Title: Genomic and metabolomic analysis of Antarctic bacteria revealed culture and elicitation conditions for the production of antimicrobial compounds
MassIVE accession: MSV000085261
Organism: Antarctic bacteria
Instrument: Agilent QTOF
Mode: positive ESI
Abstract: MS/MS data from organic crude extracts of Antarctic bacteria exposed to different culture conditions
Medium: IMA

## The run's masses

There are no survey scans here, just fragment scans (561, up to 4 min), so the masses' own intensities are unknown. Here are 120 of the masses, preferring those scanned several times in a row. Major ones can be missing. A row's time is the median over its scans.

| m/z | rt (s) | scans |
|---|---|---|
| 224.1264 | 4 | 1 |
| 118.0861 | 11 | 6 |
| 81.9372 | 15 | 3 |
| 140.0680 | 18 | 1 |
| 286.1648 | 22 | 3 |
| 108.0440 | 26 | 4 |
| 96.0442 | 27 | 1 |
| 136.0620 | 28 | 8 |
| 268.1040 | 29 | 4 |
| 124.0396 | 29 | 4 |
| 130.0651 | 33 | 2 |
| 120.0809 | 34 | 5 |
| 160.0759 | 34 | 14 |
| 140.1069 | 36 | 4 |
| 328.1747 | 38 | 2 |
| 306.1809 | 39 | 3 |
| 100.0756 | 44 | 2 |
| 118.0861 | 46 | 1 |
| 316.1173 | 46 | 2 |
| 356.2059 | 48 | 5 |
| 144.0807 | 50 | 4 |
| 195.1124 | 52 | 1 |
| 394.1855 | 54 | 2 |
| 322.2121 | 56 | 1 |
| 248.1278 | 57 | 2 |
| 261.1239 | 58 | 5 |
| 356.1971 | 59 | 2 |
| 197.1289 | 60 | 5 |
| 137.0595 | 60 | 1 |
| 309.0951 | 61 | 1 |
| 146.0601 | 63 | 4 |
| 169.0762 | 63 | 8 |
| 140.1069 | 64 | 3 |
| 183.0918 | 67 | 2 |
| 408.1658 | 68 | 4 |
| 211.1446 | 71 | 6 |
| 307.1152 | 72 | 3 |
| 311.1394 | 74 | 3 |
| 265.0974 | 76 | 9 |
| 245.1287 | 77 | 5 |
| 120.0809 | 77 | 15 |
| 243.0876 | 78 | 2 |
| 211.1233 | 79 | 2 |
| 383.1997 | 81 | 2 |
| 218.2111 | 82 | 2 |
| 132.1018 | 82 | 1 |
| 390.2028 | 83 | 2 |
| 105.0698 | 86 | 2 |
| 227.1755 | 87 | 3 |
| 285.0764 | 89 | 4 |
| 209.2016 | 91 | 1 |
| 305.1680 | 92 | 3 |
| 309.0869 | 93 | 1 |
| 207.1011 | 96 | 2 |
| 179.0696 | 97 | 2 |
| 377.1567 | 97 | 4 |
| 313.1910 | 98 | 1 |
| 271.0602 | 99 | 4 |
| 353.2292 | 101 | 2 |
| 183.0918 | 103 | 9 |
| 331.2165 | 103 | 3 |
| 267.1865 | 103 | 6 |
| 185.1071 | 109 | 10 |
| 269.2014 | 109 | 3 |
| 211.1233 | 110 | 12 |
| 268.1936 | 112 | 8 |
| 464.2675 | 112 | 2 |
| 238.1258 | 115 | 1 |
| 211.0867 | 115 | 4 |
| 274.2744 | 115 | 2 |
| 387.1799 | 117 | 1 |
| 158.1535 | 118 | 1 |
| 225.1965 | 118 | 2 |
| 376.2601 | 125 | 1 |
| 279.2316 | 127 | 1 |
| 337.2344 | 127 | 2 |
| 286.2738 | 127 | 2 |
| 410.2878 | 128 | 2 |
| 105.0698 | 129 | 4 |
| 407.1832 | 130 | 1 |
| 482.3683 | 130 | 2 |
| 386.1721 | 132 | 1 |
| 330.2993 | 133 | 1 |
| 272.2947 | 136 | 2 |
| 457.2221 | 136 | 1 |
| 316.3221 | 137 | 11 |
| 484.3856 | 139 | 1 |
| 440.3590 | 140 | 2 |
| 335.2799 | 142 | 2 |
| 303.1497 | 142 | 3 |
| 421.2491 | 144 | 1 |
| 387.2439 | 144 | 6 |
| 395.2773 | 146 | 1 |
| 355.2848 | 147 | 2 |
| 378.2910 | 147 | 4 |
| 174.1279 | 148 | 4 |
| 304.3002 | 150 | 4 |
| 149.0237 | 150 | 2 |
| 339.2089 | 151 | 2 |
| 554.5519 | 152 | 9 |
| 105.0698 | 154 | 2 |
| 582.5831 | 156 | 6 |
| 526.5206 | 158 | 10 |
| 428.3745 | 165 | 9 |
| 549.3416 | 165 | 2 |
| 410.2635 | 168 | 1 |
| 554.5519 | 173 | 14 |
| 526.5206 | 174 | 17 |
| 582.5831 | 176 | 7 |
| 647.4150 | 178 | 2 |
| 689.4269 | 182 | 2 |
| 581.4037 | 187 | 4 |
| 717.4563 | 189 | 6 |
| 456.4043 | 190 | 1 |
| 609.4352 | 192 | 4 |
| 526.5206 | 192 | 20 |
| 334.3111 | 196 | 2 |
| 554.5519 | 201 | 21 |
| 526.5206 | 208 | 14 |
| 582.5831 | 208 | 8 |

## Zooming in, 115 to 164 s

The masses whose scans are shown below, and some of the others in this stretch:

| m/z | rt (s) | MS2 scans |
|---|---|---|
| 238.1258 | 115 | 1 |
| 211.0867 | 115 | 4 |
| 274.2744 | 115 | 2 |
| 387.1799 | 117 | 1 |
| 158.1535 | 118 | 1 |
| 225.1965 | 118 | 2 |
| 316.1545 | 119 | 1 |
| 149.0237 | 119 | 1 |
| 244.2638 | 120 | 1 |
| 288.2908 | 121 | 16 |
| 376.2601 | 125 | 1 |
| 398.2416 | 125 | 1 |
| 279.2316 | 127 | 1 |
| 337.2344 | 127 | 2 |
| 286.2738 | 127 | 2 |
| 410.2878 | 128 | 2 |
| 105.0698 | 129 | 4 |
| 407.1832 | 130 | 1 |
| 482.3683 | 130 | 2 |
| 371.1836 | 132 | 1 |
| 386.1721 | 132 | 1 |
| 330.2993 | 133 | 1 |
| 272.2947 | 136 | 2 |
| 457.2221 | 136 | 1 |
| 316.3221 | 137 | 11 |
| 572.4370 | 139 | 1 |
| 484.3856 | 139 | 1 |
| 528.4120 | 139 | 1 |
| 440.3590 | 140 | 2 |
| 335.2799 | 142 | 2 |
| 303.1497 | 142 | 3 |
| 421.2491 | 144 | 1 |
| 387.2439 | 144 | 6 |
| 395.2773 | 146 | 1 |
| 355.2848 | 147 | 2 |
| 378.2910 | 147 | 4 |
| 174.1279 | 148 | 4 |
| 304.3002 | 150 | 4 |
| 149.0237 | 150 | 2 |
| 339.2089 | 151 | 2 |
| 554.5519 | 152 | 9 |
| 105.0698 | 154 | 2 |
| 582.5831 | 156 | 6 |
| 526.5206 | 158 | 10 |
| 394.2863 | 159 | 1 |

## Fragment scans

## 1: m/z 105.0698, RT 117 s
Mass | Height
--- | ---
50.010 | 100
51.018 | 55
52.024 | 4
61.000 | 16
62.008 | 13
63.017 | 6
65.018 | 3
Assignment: Composition C8H9+; not identified further. Some main peaks are unassigned, so the spectrum may be mixed.

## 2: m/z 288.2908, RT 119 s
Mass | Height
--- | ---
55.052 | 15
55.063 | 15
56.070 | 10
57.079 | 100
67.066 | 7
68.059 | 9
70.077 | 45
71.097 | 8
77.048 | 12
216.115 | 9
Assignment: Ion formula probably C17H38NO2+. A better scan would help confirm this. Some main peaks are unassigned, so the spectrum may be mixed.

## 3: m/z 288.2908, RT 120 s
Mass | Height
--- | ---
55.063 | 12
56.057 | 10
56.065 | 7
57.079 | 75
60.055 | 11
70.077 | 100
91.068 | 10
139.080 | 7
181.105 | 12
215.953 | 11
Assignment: Composition C17H38NO2+; not identified further. A better scan would help confirm this. Some main peaks are unassigned, so the spectrum may be mixed.

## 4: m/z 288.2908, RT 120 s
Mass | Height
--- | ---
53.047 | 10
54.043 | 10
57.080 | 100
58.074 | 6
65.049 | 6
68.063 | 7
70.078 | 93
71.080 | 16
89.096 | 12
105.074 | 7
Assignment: Ion formula probably C17H38NO2+. A better scan would help confirm this. Some main peaks are unassigned, so the spectrum may be mixed.

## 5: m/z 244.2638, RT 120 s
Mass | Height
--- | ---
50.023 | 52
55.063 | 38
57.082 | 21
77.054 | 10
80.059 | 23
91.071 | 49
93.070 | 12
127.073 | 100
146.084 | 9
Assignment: Ion formula probably C15H34NO+. A better scan would help confirm this. Some main peaks are unassigned, so the spectrum may be mixed.

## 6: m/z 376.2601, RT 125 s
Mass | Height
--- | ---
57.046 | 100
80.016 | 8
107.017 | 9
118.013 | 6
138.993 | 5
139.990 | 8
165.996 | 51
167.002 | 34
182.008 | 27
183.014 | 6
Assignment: Ion formula probably C21H34N3O3+. A better scan would help confirm this. Some main peaks are unassigned, so the spectrum may be mixed.

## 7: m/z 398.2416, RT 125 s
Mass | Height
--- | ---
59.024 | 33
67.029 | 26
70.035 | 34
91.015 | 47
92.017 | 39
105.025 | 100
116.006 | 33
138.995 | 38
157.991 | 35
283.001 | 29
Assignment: Ion formula probably C21H33N3NaO3+. Another ion of the same compound would help confirm this. Some main peaks are unassigned, so the spectrum may be mixed.

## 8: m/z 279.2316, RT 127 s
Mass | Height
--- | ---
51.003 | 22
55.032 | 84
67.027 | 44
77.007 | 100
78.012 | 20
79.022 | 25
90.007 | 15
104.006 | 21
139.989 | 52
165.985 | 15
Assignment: Composition C18H31O2+; not identified further. A better scan would help confirm this. Some main peaks are unassigned, so the spectrum may be mixed.

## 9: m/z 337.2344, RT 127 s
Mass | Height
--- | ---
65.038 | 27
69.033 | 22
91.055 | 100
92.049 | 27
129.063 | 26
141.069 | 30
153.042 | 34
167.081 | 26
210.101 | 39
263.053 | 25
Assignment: Ion formula probably C18H34NaO4+. Another ion of the same compound would help confirm this. Some main peaks are unassigned, so the spectrum may be mixed.

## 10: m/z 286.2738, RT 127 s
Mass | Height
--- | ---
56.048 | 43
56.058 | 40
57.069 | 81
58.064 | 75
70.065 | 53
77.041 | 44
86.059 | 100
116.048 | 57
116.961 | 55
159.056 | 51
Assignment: Likely formula C17H35NO2 ([M+H]+, ion C17H36NO2+).

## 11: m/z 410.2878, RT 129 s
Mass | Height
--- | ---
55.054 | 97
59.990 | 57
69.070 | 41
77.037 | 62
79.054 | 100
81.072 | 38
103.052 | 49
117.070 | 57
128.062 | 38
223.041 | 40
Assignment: Ion formula probably C23H40NO5+. A better scan would help confirm this.
Peak formulas, by exact mass:
- 55.054 = C4H7+
- 69.070 = C5H9+
- 77.037 = C6H5+
- 79.054 = C6H7+
- 103.052 = C8H7+
- 117.070 = C9H9+

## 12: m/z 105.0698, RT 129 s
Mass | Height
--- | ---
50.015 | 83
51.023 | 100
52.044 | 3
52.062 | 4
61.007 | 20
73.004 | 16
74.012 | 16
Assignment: Composition C8H9+; not identified further.
Peak formulas, by exact mass:
- 51.023 = C4H3+ (C4H6 lost)

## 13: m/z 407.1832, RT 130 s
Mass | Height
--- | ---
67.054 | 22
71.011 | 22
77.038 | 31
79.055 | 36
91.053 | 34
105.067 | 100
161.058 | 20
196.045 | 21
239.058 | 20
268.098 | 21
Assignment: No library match. Formula candidates: C17H31N2O7S+, score 0.11. By mass alone: 79.055 C6H7+, 71.011 C3H3O2+.

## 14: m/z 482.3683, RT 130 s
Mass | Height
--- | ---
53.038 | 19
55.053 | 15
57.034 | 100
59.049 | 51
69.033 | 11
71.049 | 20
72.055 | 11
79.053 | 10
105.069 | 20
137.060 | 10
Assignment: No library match. Formula: undetermined. By mass alone: 59.049 C3H7O+, 57.034 C3H5O+, 55.053 C4H7+.

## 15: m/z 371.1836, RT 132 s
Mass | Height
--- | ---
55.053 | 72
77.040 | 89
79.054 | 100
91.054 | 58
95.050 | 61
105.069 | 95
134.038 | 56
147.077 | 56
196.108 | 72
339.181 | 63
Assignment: Ion formula probably C22H27O5+.

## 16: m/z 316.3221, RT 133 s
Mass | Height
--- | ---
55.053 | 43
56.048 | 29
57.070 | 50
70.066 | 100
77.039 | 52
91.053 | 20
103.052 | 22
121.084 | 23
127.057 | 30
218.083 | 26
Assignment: Ion formula probably C19H42NO2+.

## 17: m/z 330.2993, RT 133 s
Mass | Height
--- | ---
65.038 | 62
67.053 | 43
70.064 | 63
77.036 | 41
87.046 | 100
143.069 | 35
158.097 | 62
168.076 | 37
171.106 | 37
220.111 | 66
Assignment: Composition C19H40NO3+; not identified further. A better scan would help confirm this.

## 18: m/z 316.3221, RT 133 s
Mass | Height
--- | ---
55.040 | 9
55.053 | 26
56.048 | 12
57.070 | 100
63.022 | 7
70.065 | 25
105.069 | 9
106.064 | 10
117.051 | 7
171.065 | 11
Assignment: Composition C19H42NO2+; not identified further.
Peak formulas, by exact mass:
- 55.053 = C4H7+
- 56.048 = C3H6N+
- 57.070 = C4H9+
- 70.065 = C4H8N+
Structure candidates for C19H41NO2 [M+H]+, most likely first:
- 2-[2-hydroxyethyl(pentadecyl)amino]ethanol, CCCCCCCCCCCCCCCN(CCO)CCO (0.26)
- none of these (0.74)

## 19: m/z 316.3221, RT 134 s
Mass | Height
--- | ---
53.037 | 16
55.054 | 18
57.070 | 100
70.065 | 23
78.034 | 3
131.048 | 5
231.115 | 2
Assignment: Composition C19H42NO2+; not identified further.
Peak formulas, by exact mass:
- 53.037 = C4H5+
- 55.054 = C4H7+
- 57.070 = C4H9+
- 70.065 = C4H8N+
Structure candidates for C19H41NO2 [M+H]+, most likely first:
- 2-[2-hydroxyethyl(pentadecyl)amino]ethanol, CCCCCCCCCCCCCCCN(CCO)CCO (0.26)
- none of these (0.74)

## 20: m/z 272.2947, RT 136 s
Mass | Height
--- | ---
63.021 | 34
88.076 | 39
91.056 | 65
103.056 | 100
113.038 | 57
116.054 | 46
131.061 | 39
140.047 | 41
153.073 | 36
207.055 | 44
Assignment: Ion formula probably C17H38NO+. A better scan would help confirm this. Some main peaks are unassigned, so the spectrum may be mixed.

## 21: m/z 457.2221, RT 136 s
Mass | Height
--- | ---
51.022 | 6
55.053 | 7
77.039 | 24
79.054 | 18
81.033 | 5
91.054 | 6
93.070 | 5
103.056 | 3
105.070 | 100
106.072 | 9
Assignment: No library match. Formula: undetermined. By mass alone: 105.070 C8H9+, 93.070 C7H9+, 77.039 C6H5+, 55.053 C4H7+.

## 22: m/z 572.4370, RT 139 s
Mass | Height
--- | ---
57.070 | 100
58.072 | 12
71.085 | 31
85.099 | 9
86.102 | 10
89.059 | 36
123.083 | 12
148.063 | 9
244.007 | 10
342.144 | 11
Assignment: Likely formula C28H58O10 ([M+NH4]+, ion C28H62NO10+).
Peak formulas, by exact mass:
- 57.070 = C4H9+
- 71.085 = C5H11+
- 89.059 = C4H9O2+
Structure candidates for C28H58O10 [M+NH4]+, most likely first:
- CCCCCCCCCCOCCOCCOCCOCCOCCOCCOCCOCCOCCO (0.38)
- none of these (0.62)

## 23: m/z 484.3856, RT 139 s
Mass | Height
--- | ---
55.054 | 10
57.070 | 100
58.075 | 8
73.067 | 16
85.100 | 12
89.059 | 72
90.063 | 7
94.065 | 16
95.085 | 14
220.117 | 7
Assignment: Likely formula C24H50O8 ([M+NH4]+, ion C24H54NO8+). Class: Organooxygen compounds.
Peak formulas, by exact mass:
- 55.054 = C4H7+
- 57.070 = C4H9+
- 85.100 = C6H13+
- 89.059 = C4H9O2+
- 95.085 = C7H11+
- 220.117 = C9H18NO5+
Structure candidates for C24H50O8 [M+NH4]+, most likely first:
- CCCCCCCCCCOCCOCCOCCOCCOCCOCCOCCO (0.50)
- CC(C)CCCCCCCOCCOCCOCCOCCOCCOCCOCCO (0.05)
- CCCCCCCCOCCOCCOCCOCCOCCOCCOCCOCC (0.04)
- none of these (0.41)

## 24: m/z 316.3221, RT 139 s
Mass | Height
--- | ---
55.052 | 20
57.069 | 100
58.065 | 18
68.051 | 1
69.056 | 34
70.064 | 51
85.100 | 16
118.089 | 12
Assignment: Composition C19H42NO2+; not identified further.
Peak formulas, by exact mass:
- 57.069 = C4H9+
- 58.065 = C3H8N+
- 70.064 = C4H8N+
- 85.100 = C6H13+
Structure candidates for C19H41NO2 [M+H]+, most likely first:
- 2-[2-hydroxyethyl(pentadecyl)amino]ethanol, CCCCCCCCCCCCCCCN(CCO)CCO (0.26)
- none of these (0.74)

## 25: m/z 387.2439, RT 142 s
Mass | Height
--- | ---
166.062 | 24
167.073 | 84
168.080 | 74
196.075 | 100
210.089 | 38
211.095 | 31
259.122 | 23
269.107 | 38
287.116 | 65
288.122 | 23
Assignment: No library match. Formula: undetermined.

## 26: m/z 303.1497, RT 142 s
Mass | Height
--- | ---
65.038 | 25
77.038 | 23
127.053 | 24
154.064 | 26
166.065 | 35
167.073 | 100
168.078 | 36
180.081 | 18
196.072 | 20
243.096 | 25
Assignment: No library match. Formula: undetermined.

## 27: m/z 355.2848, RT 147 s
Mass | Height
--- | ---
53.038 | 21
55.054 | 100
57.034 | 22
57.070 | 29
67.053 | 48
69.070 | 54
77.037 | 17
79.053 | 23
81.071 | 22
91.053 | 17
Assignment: Composition C21H39O4+; not identified further.
Peak formulas, by exact mass:
- 53.038 = C4H5+
- 55.054 = C4H7+
- 57.034 = C3H5O+
- 57.070 = C4H9+
- 67.053 = C5H7+
- 69.070 = C5H9+
- 79.053 = C6H7+
- 91.053 = C7H7+

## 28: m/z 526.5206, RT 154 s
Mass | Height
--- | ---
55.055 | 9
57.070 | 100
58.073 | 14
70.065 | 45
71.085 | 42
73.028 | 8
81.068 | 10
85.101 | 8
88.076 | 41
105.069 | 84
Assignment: Composition C33H68NO3+; not identified further.
Peak formulas, by exact mass:
- 55.055 = C4H7+
- 57.070 = C4H9+
- 71.085 = C5H11+
- 73.028 = C3H5O2+
- 85.101 = C6H13+
- 105.069 = C8H9+

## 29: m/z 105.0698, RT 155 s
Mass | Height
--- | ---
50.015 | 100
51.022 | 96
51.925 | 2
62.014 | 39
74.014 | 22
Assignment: Composition C8H9+; not identified further.
Peak formulas, by exact mass:
- 51.022 = C4H3+ (C4H6 lost)

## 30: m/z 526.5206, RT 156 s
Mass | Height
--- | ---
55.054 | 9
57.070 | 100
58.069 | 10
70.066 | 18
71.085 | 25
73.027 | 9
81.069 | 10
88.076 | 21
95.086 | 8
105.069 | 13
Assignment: Composition C33H68NO3+; not identified further.
Peak formulas, by exact mass:
- 55.054 = C4H7+
- 57.070 = C4H9+
- 71.085 = C5H11+
- 73.027 = C3H5O2+
- 81.069 = C6H9+
- 95.086 = C7H11+
- 105.069 = C8H9+

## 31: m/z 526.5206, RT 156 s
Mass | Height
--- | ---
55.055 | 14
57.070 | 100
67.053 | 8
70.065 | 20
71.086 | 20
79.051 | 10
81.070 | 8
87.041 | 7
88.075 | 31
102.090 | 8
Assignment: Composition C33H68NO3+; not identified further.
Peak formulas, by exact mass:
- 55.055 = C4H7+
- 57.070 = C4H9+
- 67.053 = C5H7+
- 71.086 = C5H11+
- 81.070 = C6H9+

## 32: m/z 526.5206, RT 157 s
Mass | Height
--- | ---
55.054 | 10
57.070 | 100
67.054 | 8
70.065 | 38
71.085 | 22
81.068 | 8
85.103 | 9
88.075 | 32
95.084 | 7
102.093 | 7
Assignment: Composition C33H68NO3+; not identified further.
Peak formulas, by exact mass:
- 55.054 = C4H7+
- 57.070 = C4H9+
- 67.054 = C5H7+
- 71.085 = C5H11+
- 81.068 = C6H9+
- 95.084 = C7H11+

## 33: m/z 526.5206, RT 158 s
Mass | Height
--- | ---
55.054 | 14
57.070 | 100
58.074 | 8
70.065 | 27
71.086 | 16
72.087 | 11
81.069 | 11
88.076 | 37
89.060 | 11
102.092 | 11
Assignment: Composition C33H68NO3+; not identified further.
Peak formulas, by exact mass:
- 55.054 = C4H7+
- 57.070 = C4H9+
- 71.086 = C5H11+
- 81.069 = C6H9+

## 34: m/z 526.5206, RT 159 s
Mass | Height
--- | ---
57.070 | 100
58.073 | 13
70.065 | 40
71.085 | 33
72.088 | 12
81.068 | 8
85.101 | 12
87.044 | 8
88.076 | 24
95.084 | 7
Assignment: Composition C33H68NO3+; not identified further.
Peak formulas, by exact mass:
- 57.070 = C4H9+
- 71.085 = C5H11+
- 81.068 = C6H9+
- 85.101 = C6H13+
- 87.044 = C4H7O2+
- 95.084 = C7H11+

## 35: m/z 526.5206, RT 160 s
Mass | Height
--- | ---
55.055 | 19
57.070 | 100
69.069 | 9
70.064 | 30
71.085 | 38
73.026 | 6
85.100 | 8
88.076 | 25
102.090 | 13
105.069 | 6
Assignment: Composition C33H68NO3+; not identified further.
Peak formulas, by exact mass:
- 55.055 = C4H7+
- 57.070 = C4H9+
- 69.069 = C5H9+
- 71.085 = C5H11+
- 85.100 = C6H13+
- 105.069 = C8H9+

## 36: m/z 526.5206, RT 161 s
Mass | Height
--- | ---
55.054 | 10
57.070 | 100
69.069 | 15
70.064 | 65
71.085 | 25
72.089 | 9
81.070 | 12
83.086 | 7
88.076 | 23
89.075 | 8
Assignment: Composition C33H68NO3+; not identified further.
Peak formulas, by exact mass:
- 55.054 = C4H7+
- 57.070 = C4H9+
- 69.069 = C5H9+
- 71.085 = C5H11+
- 81.070 = C6H9+
- 83.086 = C6H11+

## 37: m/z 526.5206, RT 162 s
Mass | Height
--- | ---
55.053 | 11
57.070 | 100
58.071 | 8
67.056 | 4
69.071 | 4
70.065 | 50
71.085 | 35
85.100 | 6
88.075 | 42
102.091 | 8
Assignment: Composition C33H68NO3+; not identified further.
Peak formulas, by exact mass:
- 55.053 = C4H7+
- 57.070 = C4H9+
- 71.085 = C5H11+
- 85.100 = C6H13+

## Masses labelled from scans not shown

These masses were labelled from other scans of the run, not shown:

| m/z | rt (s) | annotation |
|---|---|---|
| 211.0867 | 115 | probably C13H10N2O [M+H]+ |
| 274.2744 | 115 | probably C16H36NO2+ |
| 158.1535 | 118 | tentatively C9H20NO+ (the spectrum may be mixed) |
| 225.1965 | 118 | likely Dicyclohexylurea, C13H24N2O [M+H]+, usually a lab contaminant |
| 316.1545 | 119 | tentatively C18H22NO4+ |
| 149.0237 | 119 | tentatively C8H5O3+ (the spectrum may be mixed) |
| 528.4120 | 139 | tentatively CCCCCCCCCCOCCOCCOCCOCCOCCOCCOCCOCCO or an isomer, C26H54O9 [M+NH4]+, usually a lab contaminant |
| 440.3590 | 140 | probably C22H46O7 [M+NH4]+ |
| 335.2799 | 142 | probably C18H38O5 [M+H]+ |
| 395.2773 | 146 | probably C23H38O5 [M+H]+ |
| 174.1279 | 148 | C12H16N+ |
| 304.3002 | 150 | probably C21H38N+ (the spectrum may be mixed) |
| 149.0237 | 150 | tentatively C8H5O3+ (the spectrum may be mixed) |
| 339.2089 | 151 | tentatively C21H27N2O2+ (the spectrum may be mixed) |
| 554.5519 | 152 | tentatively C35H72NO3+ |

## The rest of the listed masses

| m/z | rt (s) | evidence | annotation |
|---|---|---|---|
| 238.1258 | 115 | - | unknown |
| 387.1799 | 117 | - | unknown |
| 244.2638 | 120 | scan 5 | tentatively C15H34NO+ (the spectrum may be mixed) |
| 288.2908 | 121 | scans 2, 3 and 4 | tentatively C17H38NO2+ (the spectrum may be mixed) |
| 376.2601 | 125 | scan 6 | tentatively C21H34N3O3+ (the spectrum may be mixed) |
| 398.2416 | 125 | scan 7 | tentatively C21H33N3NaO3+ (the spectrum may be mixed) |
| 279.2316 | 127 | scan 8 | probably C18H31O2+ (the spectrum may be mixed) |
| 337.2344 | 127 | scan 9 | tentatively C18H34NaO4+ (the spectrum may be mixed) |
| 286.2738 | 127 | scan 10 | probably C17H35NO2 [M+H]+ |
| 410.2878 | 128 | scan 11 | tentatively C23H40NO5+ |
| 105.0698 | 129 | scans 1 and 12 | probably C8H9+ (the spectrum may be mixed) |
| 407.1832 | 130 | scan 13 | unknown |
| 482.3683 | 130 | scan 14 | unknown |
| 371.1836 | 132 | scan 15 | tentatively C22H27O5+ |
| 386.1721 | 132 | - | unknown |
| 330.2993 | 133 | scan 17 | probably C19H40NO3+ |
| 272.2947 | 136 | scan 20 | tentatively C17H38NO+ (the spectrum may be mixed) |
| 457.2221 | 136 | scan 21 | unknown |
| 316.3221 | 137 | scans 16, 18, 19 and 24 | tentatively C19H42NO2+ |
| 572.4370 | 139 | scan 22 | probably C28H58O10 [M+NH4]+ |
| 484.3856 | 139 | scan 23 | probably C24H50O8 [M+NH4]+ |
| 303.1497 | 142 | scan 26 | unknown |
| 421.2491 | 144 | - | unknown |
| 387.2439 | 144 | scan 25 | unknown |
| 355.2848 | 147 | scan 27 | C21H39O4+ |
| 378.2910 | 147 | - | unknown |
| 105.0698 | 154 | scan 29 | C8H9+ |
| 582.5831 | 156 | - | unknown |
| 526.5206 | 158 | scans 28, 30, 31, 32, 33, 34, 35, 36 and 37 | C33H68NO3+ |
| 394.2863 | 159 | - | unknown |